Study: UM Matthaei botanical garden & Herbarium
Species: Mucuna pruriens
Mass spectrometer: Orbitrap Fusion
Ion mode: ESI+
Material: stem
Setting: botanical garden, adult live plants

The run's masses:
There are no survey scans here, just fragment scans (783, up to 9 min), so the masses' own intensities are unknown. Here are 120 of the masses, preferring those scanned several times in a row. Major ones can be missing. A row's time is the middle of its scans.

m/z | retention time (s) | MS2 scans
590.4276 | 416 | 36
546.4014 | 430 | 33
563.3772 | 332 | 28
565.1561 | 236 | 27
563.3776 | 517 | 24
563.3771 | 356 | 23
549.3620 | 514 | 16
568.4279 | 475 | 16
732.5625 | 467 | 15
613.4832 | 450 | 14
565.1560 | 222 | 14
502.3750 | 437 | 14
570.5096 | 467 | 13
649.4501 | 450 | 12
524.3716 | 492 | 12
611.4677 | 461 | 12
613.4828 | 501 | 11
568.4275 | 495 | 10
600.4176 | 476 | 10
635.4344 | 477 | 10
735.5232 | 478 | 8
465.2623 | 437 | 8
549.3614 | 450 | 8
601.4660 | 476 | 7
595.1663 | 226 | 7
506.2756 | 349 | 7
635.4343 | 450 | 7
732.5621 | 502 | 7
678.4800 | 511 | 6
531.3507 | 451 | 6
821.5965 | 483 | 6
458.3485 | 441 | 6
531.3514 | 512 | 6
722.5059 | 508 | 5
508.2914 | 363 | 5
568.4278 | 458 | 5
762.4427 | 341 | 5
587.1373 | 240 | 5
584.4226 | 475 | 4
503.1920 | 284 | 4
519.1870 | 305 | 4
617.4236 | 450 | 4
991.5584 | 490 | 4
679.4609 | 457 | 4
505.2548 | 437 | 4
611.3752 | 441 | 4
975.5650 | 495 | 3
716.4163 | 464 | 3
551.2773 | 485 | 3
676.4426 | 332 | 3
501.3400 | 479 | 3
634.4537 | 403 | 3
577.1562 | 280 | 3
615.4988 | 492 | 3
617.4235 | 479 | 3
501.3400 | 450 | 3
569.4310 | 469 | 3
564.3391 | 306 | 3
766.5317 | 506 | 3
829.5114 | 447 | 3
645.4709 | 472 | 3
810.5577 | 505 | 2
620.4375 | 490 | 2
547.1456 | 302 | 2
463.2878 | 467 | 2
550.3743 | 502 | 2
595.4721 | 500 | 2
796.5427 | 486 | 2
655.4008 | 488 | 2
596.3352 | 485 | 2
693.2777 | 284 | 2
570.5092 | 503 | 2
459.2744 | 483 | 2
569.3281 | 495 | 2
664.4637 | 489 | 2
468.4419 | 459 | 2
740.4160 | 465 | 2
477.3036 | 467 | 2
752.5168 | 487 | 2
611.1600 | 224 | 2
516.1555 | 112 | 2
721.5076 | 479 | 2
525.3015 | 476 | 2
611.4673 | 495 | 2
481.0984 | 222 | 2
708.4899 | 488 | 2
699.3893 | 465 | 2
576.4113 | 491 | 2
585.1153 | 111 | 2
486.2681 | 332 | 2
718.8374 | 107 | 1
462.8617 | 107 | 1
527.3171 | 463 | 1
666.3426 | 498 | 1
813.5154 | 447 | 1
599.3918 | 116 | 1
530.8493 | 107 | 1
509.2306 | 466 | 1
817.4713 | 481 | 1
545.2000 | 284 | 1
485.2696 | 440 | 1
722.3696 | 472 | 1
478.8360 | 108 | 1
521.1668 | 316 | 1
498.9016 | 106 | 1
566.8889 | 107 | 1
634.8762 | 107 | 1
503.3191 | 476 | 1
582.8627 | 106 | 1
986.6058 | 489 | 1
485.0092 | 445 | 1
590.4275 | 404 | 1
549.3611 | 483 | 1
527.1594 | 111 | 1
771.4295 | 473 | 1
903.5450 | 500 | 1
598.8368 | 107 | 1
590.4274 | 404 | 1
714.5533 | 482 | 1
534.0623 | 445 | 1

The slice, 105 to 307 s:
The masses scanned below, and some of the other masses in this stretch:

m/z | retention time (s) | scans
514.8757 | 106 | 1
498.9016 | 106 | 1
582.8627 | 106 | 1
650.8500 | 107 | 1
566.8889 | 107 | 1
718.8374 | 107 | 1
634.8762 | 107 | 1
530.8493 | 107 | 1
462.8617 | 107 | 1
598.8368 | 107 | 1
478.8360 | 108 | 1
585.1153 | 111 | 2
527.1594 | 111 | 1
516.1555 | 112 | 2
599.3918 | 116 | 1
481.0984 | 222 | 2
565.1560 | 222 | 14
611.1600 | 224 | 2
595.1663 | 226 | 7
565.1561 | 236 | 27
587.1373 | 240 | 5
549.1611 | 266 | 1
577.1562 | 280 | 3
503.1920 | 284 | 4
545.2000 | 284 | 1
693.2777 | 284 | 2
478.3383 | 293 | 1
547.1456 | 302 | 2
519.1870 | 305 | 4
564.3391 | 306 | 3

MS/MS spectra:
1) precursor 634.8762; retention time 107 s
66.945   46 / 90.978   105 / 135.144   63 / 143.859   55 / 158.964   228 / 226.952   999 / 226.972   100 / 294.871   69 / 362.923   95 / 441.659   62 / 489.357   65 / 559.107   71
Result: Likely salt cluster ion.

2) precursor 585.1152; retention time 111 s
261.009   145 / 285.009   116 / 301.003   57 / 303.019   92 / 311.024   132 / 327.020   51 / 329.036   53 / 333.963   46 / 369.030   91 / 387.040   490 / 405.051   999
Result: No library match. Formula candidates: C18H25N4O18+, score 0.34. Neutral losses: C6H12O6 to 405.051, C12H20O10 to 261.009.

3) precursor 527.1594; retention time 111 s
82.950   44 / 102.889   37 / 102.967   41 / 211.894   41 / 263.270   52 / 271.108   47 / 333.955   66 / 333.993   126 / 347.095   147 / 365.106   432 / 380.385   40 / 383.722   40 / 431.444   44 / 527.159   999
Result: C18H32NaO16+; most likely C18H32O16 as [M+Na]+. No structure assigned. Class: Organooxygen compounds.
Structure candidates for C18H32O16 [M+Na]+, most likely first:
- Melezitose, OCC1OC(OC2C(O)C(CO)OC2(CO)OC2OC(CO)C(O)C(O)C2O)C(O)C(O)C1O, p=0.13
- something else, p=0.87
Peak assignments:
- 527.159 C18H32NaO16+ precursor
- 365.106 C12H22NaO11+ (C6H10O5 lost)
- 347.095 C12H20NaO10+ (C6H12O6 lost)

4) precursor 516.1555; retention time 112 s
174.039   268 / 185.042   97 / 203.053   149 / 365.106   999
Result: Ion formula probably C18H30NO16+. This ion alone may not settle the call.

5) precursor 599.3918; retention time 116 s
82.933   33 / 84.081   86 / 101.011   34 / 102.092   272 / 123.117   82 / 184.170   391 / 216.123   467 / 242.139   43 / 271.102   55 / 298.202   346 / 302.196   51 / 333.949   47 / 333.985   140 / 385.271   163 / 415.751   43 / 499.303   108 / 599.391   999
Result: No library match. Formula candidates: C31H55N2O9+, score 0.10. By mass alone: 123.117 C9H15+, 102.092 C5H12NO+, 84.081 C5H10N+. Possible markers: 84.081 (lysine or pipecolate immonium).

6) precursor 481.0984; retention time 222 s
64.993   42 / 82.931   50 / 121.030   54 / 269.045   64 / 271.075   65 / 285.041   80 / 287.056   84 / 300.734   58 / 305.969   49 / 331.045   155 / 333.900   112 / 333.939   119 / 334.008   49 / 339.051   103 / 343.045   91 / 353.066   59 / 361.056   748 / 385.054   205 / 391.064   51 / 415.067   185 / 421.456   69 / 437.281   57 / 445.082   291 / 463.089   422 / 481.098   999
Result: C21H21O13+; most likely C21H20O13 as [M+H]+. No structure assigned.
Structure candidates for C21H20O13 [M+H]+, most likely first:
- O=c1c(O)c(-c2cc(O)c(O)cc2O)oc2cc(O)c(C3OC(CO)C(O)C(O)C3O)c(O)c12, p=0.06
- O=c1c(O)c(-c2ccc(O)c(O)c2)oc2cc(O)c(C3(O)OC(CO)C(O)C(O)C3O)c(O)c12, p=0.06
- O=c1c(O)c(-c2cc(O)c(O)c(O)c2)oc2cc(O)c(C3OC(CO)C(O)C(O)C3O)c(O)c12, p=0.05
- O=c1cc(-c2c(O)c(O)cc(O)c2O)oc2cc(O)c(C3OC(CO)C(O)C(O)C3O)c(O)c12, p=0.03
- something else, p=0.80
Peak assignments:
- 481.098 C21H21O13+ precursor
- 463.089 C21H19O12+ (H2O lost)
- 415.067 C20H15O10+
- 385.054 C19H13O9+
- 361.056 C17H13O9+ (C4H8O4 lost)
- 353.066 C19H13O7+
- 343.045 C17H11O8+ (C4H10O5 lost)
- 339.051 C18H11O7+
- 331.045 C16H11O8+ (C5H10O5 lost)
- 287.056 C15H11O6+ (C6H10O7 lost)
- 285.041 C15H9O6+ (C6H12O7 lost)
- 271.075 C19H11O2+
- 269.045 C15H9O5+

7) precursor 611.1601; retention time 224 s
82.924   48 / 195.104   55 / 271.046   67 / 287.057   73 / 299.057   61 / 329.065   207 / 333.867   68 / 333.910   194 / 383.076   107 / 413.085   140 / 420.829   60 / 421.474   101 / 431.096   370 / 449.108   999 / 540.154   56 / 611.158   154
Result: The ion is C27H31O16+. Class: Flavonoids.
Peak assignments:
- 611.158 C27H31O16+ precursor
- 449.108 C21H21O11+ (C6H10O5 lost)
- 431.096 C21H19O10+ (C6H12O6 lost)
- 413.085 C21H17O9+ (C6H14O7 lost)
- 383.076 C20H15O8+
- 329.065 C17H13O7+
- 271.046 C11H11O8+

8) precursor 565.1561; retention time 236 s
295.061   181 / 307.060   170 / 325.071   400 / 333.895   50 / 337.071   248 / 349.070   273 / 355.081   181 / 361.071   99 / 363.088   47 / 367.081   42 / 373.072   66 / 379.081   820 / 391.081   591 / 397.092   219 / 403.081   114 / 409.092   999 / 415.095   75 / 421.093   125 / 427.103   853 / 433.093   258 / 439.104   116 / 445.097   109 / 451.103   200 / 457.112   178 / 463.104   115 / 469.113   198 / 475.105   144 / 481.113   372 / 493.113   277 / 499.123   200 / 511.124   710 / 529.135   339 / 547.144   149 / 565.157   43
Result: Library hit: Isoschaftoside; C26H28O14; [M+H]+; O=c1cc(-c2ccc(O)cc2)oc2c(C3OC(CO)C(O)C(O)C3O)c(O)c(C3OCC(O)C(O)C3O)c(O)c12. Alternative with the same formula: Schaftoside (O=c1cc(-c2ccc(O)cc2)oc2c(C3OCC(O)C(O)C3O)c(O)c(C3OC(CO)C(O)C(O)C3O)c(O)c12). Belongs to Flavonoids.
Peak assignments:
- 565.157 C26H29O14+ precursor
- 529.135 C26H25O12+ (2 H2O lost)
- 511.124 C26H23O11+ (3 H2O lost)
- 499.123 C25H23O11+
- 493.113 C26H21O10+
- 481.113 C25H21O10+
- 475.105 C26H19O9+
- 469.113 C24H21O10+
- 463.104 C25H19O9+
- 457.112 C23H21O10+ (C3H8O4 lost)
- 451.103 C24H19O9+
- 445.097 C18H21O13+ (C8H8O lost)
- 439.104 C23H19O9+
- 433.093 C24H17O8+
- 427.103 C22H19O9+ (C4H10O5 lost)
- 421.093 C23H17O8+
- 403.081 C23H15O7+
- 397.092 C21H17O8+ (C5H12O6 lost)
- 367.081 C20H15O7+ (C6H14O7 lost)
- 355.081 C19H15O7+
- 337.071 C19H13O6+
- 325.071 C18H13O6+
- 307.060 C18H11O5+
- 295.061 C17H11O5+

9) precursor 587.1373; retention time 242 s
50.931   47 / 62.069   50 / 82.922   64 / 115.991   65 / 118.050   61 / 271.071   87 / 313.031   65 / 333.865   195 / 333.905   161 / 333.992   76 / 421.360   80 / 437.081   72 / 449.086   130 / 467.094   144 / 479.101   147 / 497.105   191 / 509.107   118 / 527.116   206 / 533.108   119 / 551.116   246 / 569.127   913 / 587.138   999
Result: Comes out with scan 8, and the two masses fit one molecule, C26H28O14, as [M+H]+ there and [M+Na]+ here. From this scan alone: Tentatively Schaftoside, O=c1cc(-c2ccc(O)cc2)oc2c(C3OCC(O)C(O)C3O)c(O)c(C3OC(CO)C(O)C(O)C3O)c(O)c12 (C26H28O14, [M+Na]+). Class: Flavonoids.
Structure candidates for C26H28O14 [M+Na]+, most likely first:
- Schaftoside, O=c1cc(-c2ccc(O)cc2)oc2c(C3OCC(O)C(O)C3O)c(O)c(C3OC(CO)C(O)C(O)C3O)c(O)c12, p=0.60
- Isoschaftoside, O=c1cc(-c2ccc(O)cc2)oc2c(C3OC(CO)C(O)C(O)C3O)c(O)c(C3OCC(O)C(O)C3O)c(O)c12, p=0.11
- COc1ccc(-c2cc(=O)c3c(O)c(C4OCC(O)C(O)C4O)c(O)c(C4OCC(O)C(O)C4O)c3o2)cc1O, p=0.03
- something else, p=0.26
Peak assignments:
- 587.138 C26H28NaO14+ precursor
- 569.127 C26H26NaO13+ (H2O lost)
- 527.116 C24H24NaO12+ (C2H4O2 lost)
- 497.105 C23H22NaO11+ (C3H6O3 lost)
- 467.094 C22H20NaO10+ (C4H8O4 lost)
- 313.031 C14H10NaO7+

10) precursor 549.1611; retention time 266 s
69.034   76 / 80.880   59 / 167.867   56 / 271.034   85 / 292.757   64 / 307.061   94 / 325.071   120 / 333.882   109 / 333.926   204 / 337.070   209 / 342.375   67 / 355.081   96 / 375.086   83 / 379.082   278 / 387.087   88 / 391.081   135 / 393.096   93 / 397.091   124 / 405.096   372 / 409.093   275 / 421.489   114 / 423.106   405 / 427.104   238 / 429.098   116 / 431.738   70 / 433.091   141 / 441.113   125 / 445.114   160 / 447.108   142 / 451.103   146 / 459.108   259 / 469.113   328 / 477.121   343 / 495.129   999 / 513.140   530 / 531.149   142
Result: C26H29O13+; most likely C26H28O13 as [M+H]+. No structure assigned. Class: Flavonoids.
Structure candidates for C26H28O13 [M+H]+, most likely first:
- CC1OC(c2c(O)c(C3OCC(O)C(O)C3O)c3oc(-c4ccc(O)cc4)cc(=O)c3c2O)C(O)C(O)C1O (in silico), p=0.08
- CC1OC(c2c(O)c(C3OCC(O)C(O)C3O)c(O)c3c(=O)cc(-c4ccc(O)cc4)oc23)C(O)C(O)C1O (in silico), p=0.04
- something else, p=0.88
Peak assignments:
- 531.149 C26H27O12+ (H2O lost)
- 513.140 C26H25O11+ (2 H2O lost)
- 495.129 C26H23O10+ (3 H2O lost)
- 477.121 C26H21O9+
- 469.113 C24H21O10+
- 459.108 C26H19O8+
- 451.103 C24H19O9+
- 447.108 C25H19O8+
- 445.114 C22H21O10+ (C4H8O3 lost)
- 433.091 C24H17O8+
- 429.098 C25H17O7+
- 427.104 C22H19O9+ (C4H10O4 lost)
- 423.106 C23H19O8+
- 405.096 C23H17O7+
- 397.091 C21H17O8+ (C5H12O5 lost)
- 387.087 C23H15O6+
- 355.081 C19H15O7+ (C7H14O6 lost)
- 337.070 C19H13O6+
- 325.071 C18H13O6+
- 307.061 C18H11O5+
- 69.034 C4H5O+

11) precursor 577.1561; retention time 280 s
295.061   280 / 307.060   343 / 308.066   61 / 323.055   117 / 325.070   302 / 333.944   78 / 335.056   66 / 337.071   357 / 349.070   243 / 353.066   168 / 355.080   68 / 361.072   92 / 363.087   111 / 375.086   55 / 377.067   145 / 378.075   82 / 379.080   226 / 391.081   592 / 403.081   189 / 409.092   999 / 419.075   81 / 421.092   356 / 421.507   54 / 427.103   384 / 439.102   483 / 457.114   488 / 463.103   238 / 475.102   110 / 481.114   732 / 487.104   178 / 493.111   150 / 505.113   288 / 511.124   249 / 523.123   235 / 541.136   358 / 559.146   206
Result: C27H29O14+; most likely C27H28O14 as [M+H]+. No structure assigned. Class: Flavonoids.
Peak assignments:
- 559.146 C27H27O13+ (H2O lost)
- 541.136 C27H25O12+ (2 H2O lost)
- 523.123 C27H23O11+ (3 H2O lost)
- 511.124 C26H23O11+
- 505.113 C27H21O10+
- 493.111 C26H21O10+
- 487.104 C27H19O9+
- 481.114 C25H21O10+
- 475.102 C26H19O9+
- 463.103 C25H19O9+
- 457.114 C23H21O10+ (C4H8O4 lost)
- 439.102 C23H19O9+ (C4H10O5 lost)
- 427.103 C22H19O9+ (C5H10O5 lost)
- 409.092 C22H17O8+ (C5H12O6 lost)
- 379.080 C21H15O7+ (C6H14O7 lost)
- 363.087 C21H15O6+
- 355.080 C19H15O7+
- 353.066 C19H13O7+
- 349.070 C20H13O6+
- 337.071 C19H13O6+
- 335.056 C19H11O6+
- 325.070 C18H13O6+
- 323.055 C18H11O6+
- 307.060 C18H11O5+
- 295.061 C17H11O5+

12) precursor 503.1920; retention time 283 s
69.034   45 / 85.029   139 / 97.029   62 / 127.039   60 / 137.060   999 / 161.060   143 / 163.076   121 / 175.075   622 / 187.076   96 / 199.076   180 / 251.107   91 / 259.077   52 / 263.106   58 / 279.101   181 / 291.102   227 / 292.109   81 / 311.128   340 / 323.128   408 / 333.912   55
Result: The ion is C26H31O10+.
Peak assignments:
- 323.128 C20H19O4+ (C6H12O6 lost)
- 311.128 C19H19O4+ (C7H12O6 lost)
- 291.102 C19H15O3+
- 279.101 C18H15O3+
- 263.106 C18H15O2+
- 259.077 C18H11O2+
- 251.107 C17H15O2+
- 199.076 C13H11O2+
- 187.076 C12H11O2+
- 175.075 C11H11O2+
- 163.076 C10H11O2+
- 161.060 C10H9O2+
- 137.060 C8H9O2+
- 127.039 C6H7O3+
- 97.029 C5H5O2+
- 85.029 C4H5O2+
- 69.034 C4H5O+

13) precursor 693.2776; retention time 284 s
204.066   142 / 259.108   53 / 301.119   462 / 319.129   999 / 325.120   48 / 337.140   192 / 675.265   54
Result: C35H41N4O11+; most likely C35H40N4O11 as [M+H]+. No structure assigned. Class: Tetrapyrroles and derivatives.
Structure candidates for C35H40N4O11 [M+H]+, most likely first:
- COC(=O)C1C(=O)c2c([nH]c(Cc3[nH]c(C=O)c(C)c3CCO)c2C)C1c1[nH]c(C=C2NC(=O)C(C(O)CO)=C2CO)c(C)c1CCC(=O)O (in silico), p=0.11
- something else, p=0.89
Peak assignments:
- 675.265 C35H39N4O10+ (H2O lost)
- 337.140 C16H21N2O6+
- 325.120 C18H17N2O4+
- 319.129 C16H19N2O5+
- 301.119 C16H17N2O4+
- 259.108 C14H15N2O3+
- 204.066 C11H10NO3+

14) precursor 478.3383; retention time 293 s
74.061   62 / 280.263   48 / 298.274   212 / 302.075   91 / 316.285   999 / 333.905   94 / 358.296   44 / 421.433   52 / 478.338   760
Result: C24H48NO8+; most likely C24H47NO8 as [M+H]+. No structure assigned.
Peak assignments:
- 478.338 C24H48NO8+ precursor
- 358.296 C20H40NO4+ (C4H8O4 lost)
- 316.285 C18H38NO3+ (C6H10O5 lost)
- 298.274 C18H36NO2+ (C6H12O6 lost)
- 280.263 C18H34NO+ (C6H14O7 lost)
- 74.061 C3H8NO+

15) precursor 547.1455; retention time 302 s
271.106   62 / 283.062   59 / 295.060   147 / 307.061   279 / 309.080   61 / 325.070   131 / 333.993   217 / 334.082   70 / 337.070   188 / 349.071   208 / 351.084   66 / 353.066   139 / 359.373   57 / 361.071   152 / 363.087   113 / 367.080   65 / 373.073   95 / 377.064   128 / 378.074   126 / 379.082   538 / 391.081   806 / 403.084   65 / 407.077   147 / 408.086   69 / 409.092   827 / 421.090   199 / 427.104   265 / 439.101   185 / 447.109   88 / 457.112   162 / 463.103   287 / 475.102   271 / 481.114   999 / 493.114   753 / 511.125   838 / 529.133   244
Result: C26H27O13+; most likely C26H26O13 as [M+H]+. No structure assigned. Class: Flavonoids.
Structure candidates for C26H28O14 [M+H-H2O]+, most likely first:
- Schaftoside, O=c1cc(-c2ccc(O)cc2)oc2c(C3OCC(O)C(O)C3O)c(O)c(C3OC(CO)C(O)C(O)C3O)c(O)c12, p=0.09
- Isoschaftoside, O=c1cc(-c2ccc(O)cc2)oc2c(C3OC(CO)C(O)C(O)C3O)c(O)c(C3OCC(O)C(O)C3O)c(O)c12, p=0.04
- something else, p=0.87
Peak assignments:
- 529.133 C26H25O12+ (H2O lost)
- 511.125 C26H23O11+ (2 H2O lost)
- 493.114 C26H21O10+ (3 H2O lost)
- 481.114 C25H21O10+
- 475.102 C26H19O9+
- 463.103 C25H19O9+
- 457.112 C23H21O10+ (C3H6O3 lost)
- 447.109 C25H19O8+
- 439.101 C23H19O9+ (C3H8O4 lost)
- 427.104 C22H19O9+ (C4H8O4 lost)
- 421.090 C23H17O8+
- 409.092 C22H17O8+ (C4H10O5 lost)
- 403.084 C23H15O7+
- 379.082 C21H15O7+ (C5H12O6 lost)
- 378.074 C21H14O7+•
- 367.080 C20H15O7+ (C6H12O6 lost)
- 363.087 C21H15O6+ (C5H12O7 lost)
- 353.066 C19H13O7+ (C7H14O6 lost)
- 349.071 C20H13O6+ (C6H14O7 lost)
- 337.070 C19H13O6+
- 325.070 C18H13O6+
- 307.061 C18H11O5+
- 295.060 C17H11O5+

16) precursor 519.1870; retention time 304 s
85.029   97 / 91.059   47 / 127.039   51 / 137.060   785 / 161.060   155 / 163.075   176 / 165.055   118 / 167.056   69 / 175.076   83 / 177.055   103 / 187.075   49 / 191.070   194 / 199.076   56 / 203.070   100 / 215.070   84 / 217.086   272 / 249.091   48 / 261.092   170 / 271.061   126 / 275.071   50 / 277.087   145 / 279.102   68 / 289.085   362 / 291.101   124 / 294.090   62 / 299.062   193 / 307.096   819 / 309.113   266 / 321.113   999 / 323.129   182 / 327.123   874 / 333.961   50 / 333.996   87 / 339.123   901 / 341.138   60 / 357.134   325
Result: The ion is C26H31O11+.
Peak assignments:
- 357.134 C20H21O6+ (C6H10O5 lost)
- 341.138 C20H21O5+ (C6H10O6 lost)
- 339.123 C20H19O5+ (C6H12O6 lost)
- 327.123 C19H19O5+ (C7H12O6 lost)
- 323.129 C20H19O4+ (C6H12O7 lost)
- 321.113 C20H17O4+ (C6H14O7 lost)
- 309.113 C19H17O4+
- 307.096 C19H15O4+
- 299.062 C9H15O11+
- 291.101 C19H15O3+
- 279.102 C18H15O3+
- 277.087 C18H13O3+
- 275.071 C18H11O3+
- 271.061 C15H11O5+
- 261.092 C18H13O2+
- 249.091 C17H13O2+
- 217.086 C13H13O3+
- 215.070 C13H11O3+
- 203.070 C12H11O3+
- 199.076 C13H11O2+
- 191.070 C11H11O3+
- 187.075 C12H11O2+
- 177.055 C10H9O3+
- 175.076 C11H11O2+
- 167.056 C5H11O6+
- 165.055 C9H9O3+
- 163.075 C10H11O2+
- 161.060 C10H9O2+
- 137.060 C8H9O2+
- 127.039 C6H7O3+
- 85.029 C4H5O2+

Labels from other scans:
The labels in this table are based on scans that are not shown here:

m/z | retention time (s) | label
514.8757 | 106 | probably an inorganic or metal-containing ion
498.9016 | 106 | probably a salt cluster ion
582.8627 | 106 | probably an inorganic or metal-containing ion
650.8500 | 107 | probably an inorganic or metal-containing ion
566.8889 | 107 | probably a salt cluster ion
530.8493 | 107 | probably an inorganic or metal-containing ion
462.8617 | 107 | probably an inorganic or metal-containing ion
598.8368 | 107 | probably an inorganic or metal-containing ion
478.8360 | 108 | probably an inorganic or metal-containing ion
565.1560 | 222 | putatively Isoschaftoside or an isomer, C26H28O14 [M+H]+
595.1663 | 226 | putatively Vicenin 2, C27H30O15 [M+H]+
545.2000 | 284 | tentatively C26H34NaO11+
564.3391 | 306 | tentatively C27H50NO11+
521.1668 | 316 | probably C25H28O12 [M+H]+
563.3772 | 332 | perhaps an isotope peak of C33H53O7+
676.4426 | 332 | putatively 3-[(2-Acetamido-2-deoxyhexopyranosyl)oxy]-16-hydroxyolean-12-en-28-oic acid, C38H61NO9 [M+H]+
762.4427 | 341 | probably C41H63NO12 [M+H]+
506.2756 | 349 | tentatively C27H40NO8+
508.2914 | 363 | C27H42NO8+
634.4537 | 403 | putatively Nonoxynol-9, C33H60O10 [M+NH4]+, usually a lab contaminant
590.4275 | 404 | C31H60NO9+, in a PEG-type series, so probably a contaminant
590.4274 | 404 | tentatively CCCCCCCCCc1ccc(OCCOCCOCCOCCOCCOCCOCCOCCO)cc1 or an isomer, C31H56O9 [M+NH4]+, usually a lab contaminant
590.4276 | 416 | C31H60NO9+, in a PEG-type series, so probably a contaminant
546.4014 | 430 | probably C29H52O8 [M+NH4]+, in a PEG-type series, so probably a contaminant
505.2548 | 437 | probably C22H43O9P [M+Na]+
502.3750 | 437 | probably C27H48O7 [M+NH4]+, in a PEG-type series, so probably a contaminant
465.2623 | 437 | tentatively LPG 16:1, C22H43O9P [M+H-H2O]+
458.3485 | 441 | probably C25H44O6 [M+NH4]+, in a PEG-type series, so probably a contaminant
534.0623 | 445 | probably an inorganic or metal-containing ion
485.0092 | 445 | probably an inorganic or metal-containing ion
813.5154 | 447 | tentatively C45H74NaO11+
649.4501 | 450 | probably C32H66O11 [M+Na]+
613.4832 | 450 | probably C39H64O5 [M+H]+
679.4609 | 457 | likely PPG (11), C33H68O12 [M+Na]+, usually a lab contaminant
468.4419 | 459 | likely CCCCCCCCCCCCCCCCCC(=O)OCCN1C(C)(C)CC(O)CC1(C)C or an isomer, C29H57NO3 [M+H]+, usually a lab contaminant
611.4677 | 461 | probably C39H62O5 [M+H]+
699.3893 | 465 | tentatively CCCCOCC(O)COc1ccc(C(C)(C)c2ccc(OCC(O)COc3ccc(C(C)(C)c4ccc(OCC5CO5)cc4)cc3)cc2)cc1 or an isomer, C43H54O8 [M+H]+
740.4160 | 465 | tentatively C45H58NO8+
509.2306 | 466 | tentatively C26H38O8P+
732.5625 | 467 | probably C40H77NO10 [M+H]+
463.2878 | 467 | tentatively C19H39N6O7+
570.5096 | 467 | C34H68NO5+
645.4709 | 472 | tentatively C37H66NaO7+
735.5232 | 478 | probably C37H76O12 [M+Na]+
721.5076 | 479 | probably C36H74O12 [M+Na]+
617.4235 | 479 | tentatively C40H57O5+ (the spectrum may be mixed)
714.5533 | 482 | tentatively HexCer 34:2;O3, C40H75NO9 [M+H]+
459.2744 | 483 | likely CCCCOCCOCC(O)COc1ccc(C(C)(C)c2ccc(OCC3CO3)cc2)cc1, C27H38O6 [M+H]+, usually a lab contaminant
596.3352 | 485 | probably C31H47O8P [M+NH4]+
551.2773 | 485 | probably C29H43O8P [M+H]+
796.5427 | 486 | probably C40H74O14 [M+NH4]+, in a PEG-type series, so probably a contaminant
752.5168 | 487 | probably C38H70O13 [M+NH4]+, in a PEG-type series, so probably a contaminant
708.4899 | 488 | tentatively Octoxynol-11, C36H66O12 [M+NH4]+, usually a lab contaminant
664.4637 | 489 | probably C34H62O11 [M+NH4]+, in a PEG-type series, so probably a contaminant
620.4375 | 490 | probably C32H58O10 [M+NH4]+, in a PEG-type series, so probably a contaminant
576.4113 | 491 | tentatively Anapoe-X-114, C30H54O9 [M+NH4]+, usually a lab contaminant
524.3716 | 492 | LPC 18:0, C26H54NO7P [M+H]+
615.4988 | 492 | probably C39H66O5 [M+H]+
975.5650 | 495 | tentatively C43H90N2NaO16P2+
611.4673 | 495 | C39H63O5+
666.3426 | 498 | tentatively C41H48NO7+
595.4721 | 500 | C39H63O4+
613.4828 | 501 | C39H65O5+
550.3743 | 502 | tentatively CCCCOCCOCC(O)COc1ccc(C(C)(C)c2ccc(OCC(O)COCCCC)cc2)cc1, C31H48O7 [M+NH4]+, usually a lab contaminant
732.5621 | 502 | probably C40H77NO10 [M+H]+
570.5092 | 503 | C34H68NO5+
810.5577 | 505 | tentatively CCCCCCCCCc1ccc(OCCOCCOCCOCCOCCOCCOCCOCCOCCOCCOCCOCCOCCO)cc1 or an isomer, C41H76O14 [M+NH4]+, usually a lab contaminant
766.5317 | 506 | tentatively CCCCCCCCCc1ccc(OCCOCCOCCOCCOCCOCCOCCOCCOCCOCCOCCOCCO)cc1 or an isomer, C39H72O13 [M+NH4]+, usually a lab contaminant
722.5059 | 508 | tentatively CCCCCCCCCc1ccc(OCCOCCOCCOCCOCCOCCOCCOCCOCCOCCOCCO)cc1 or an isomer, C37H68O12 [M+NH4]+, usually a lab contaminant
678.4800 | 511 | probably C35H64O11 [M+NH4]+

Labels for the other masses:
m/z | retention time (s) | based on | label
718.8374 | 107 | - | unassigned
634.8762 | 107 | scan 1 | probably a salt cluster ion
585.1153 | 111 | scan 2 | unassigned
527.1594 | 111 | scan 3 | probably C18H32O16 [M+Na]+
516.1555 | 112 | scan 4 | tentatively C18H30NO16+
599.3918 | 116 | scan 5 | unassigned
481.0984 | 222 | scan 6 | probably C21H20O13 [M+H]+
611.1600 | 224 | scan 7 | C27H31O16+
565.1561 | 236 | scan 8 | putatively Isoschaftoside or an isomer, C26H28O14 [M+H]+
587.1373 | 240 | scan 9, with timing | tentatively Schaftoside, C26H28O14 [M+Na]+, though it may just be [M+Na]+ of the molecule that gives 565.1561 (putatively Isoschaftoside or an isomer)
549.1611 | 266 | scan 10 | probably C26H28O13 [M+H]+
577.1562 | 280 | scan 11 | probably C27H28O14 [M+H]+
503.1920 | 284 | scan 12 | C26H31O10+
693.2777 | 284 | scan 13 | probably C35H40N4O11 [M+H]+
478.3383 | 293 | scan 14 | probably C24H47NO8 [M+H]+
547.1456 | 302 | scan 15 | probably C26H26O13 [M+H]+
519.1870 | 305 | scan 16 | C26H31O11+
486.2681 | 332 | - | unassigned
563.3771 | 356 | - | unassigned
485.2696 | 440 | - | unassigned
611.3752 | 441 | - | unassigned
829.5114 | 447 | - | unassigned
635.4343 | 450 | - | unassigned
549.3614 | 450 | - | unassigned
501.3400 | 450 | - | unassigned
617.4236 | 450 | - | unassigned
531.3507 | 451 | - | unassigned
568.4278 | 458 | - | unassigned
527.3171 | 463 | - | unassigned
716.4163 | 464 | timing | probably [M+NH4]+ of the molecule that gives 699.3893 (C43H54O8)
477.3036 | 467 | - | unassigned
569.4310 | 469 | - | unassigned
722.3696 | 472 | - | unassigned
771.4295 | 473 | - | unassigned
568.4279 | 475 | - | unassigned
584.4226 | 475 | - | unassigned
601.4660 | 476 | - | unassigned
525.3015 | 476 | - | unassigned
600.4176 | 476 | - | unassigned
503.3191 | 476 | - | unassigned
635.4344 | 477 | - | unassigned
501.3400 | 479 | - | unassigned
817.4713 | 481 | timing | probably [M+K]+ of the molecule that gives 796.5427 (C40H74O14), in a PEG-type series, so probably a contaminant
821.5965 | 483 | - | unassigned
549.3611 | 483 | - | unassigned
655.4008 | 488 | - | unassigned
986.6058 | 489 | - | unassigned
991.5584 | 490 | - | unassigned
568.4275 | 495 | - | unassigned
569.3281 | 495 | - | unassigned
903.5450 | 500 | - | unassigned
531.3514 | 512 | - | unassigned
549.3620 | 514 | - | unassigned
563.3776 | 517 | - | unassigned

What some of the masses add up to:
- At 465 s, 2 masses probably come from one molecule, tentatively CCCCOCC(O)COc1ccc(C(C)(C)c2ccc(OCC(O)COc3ccc(C(C)(C)c4ccc(OCC5CO5)cc4)cc3)cc2)cc1 or an isomer (C43H54O8): 699.3893 [M+H]+ and 716.4163 [M+NH4]+.
- At 486 s, 2 masses probably come from one molecule, C40H74O14, in a PEG-type series, so probably a contaminant: 796.5427 [M+NH4]+ and 817.4713 [M+K]+.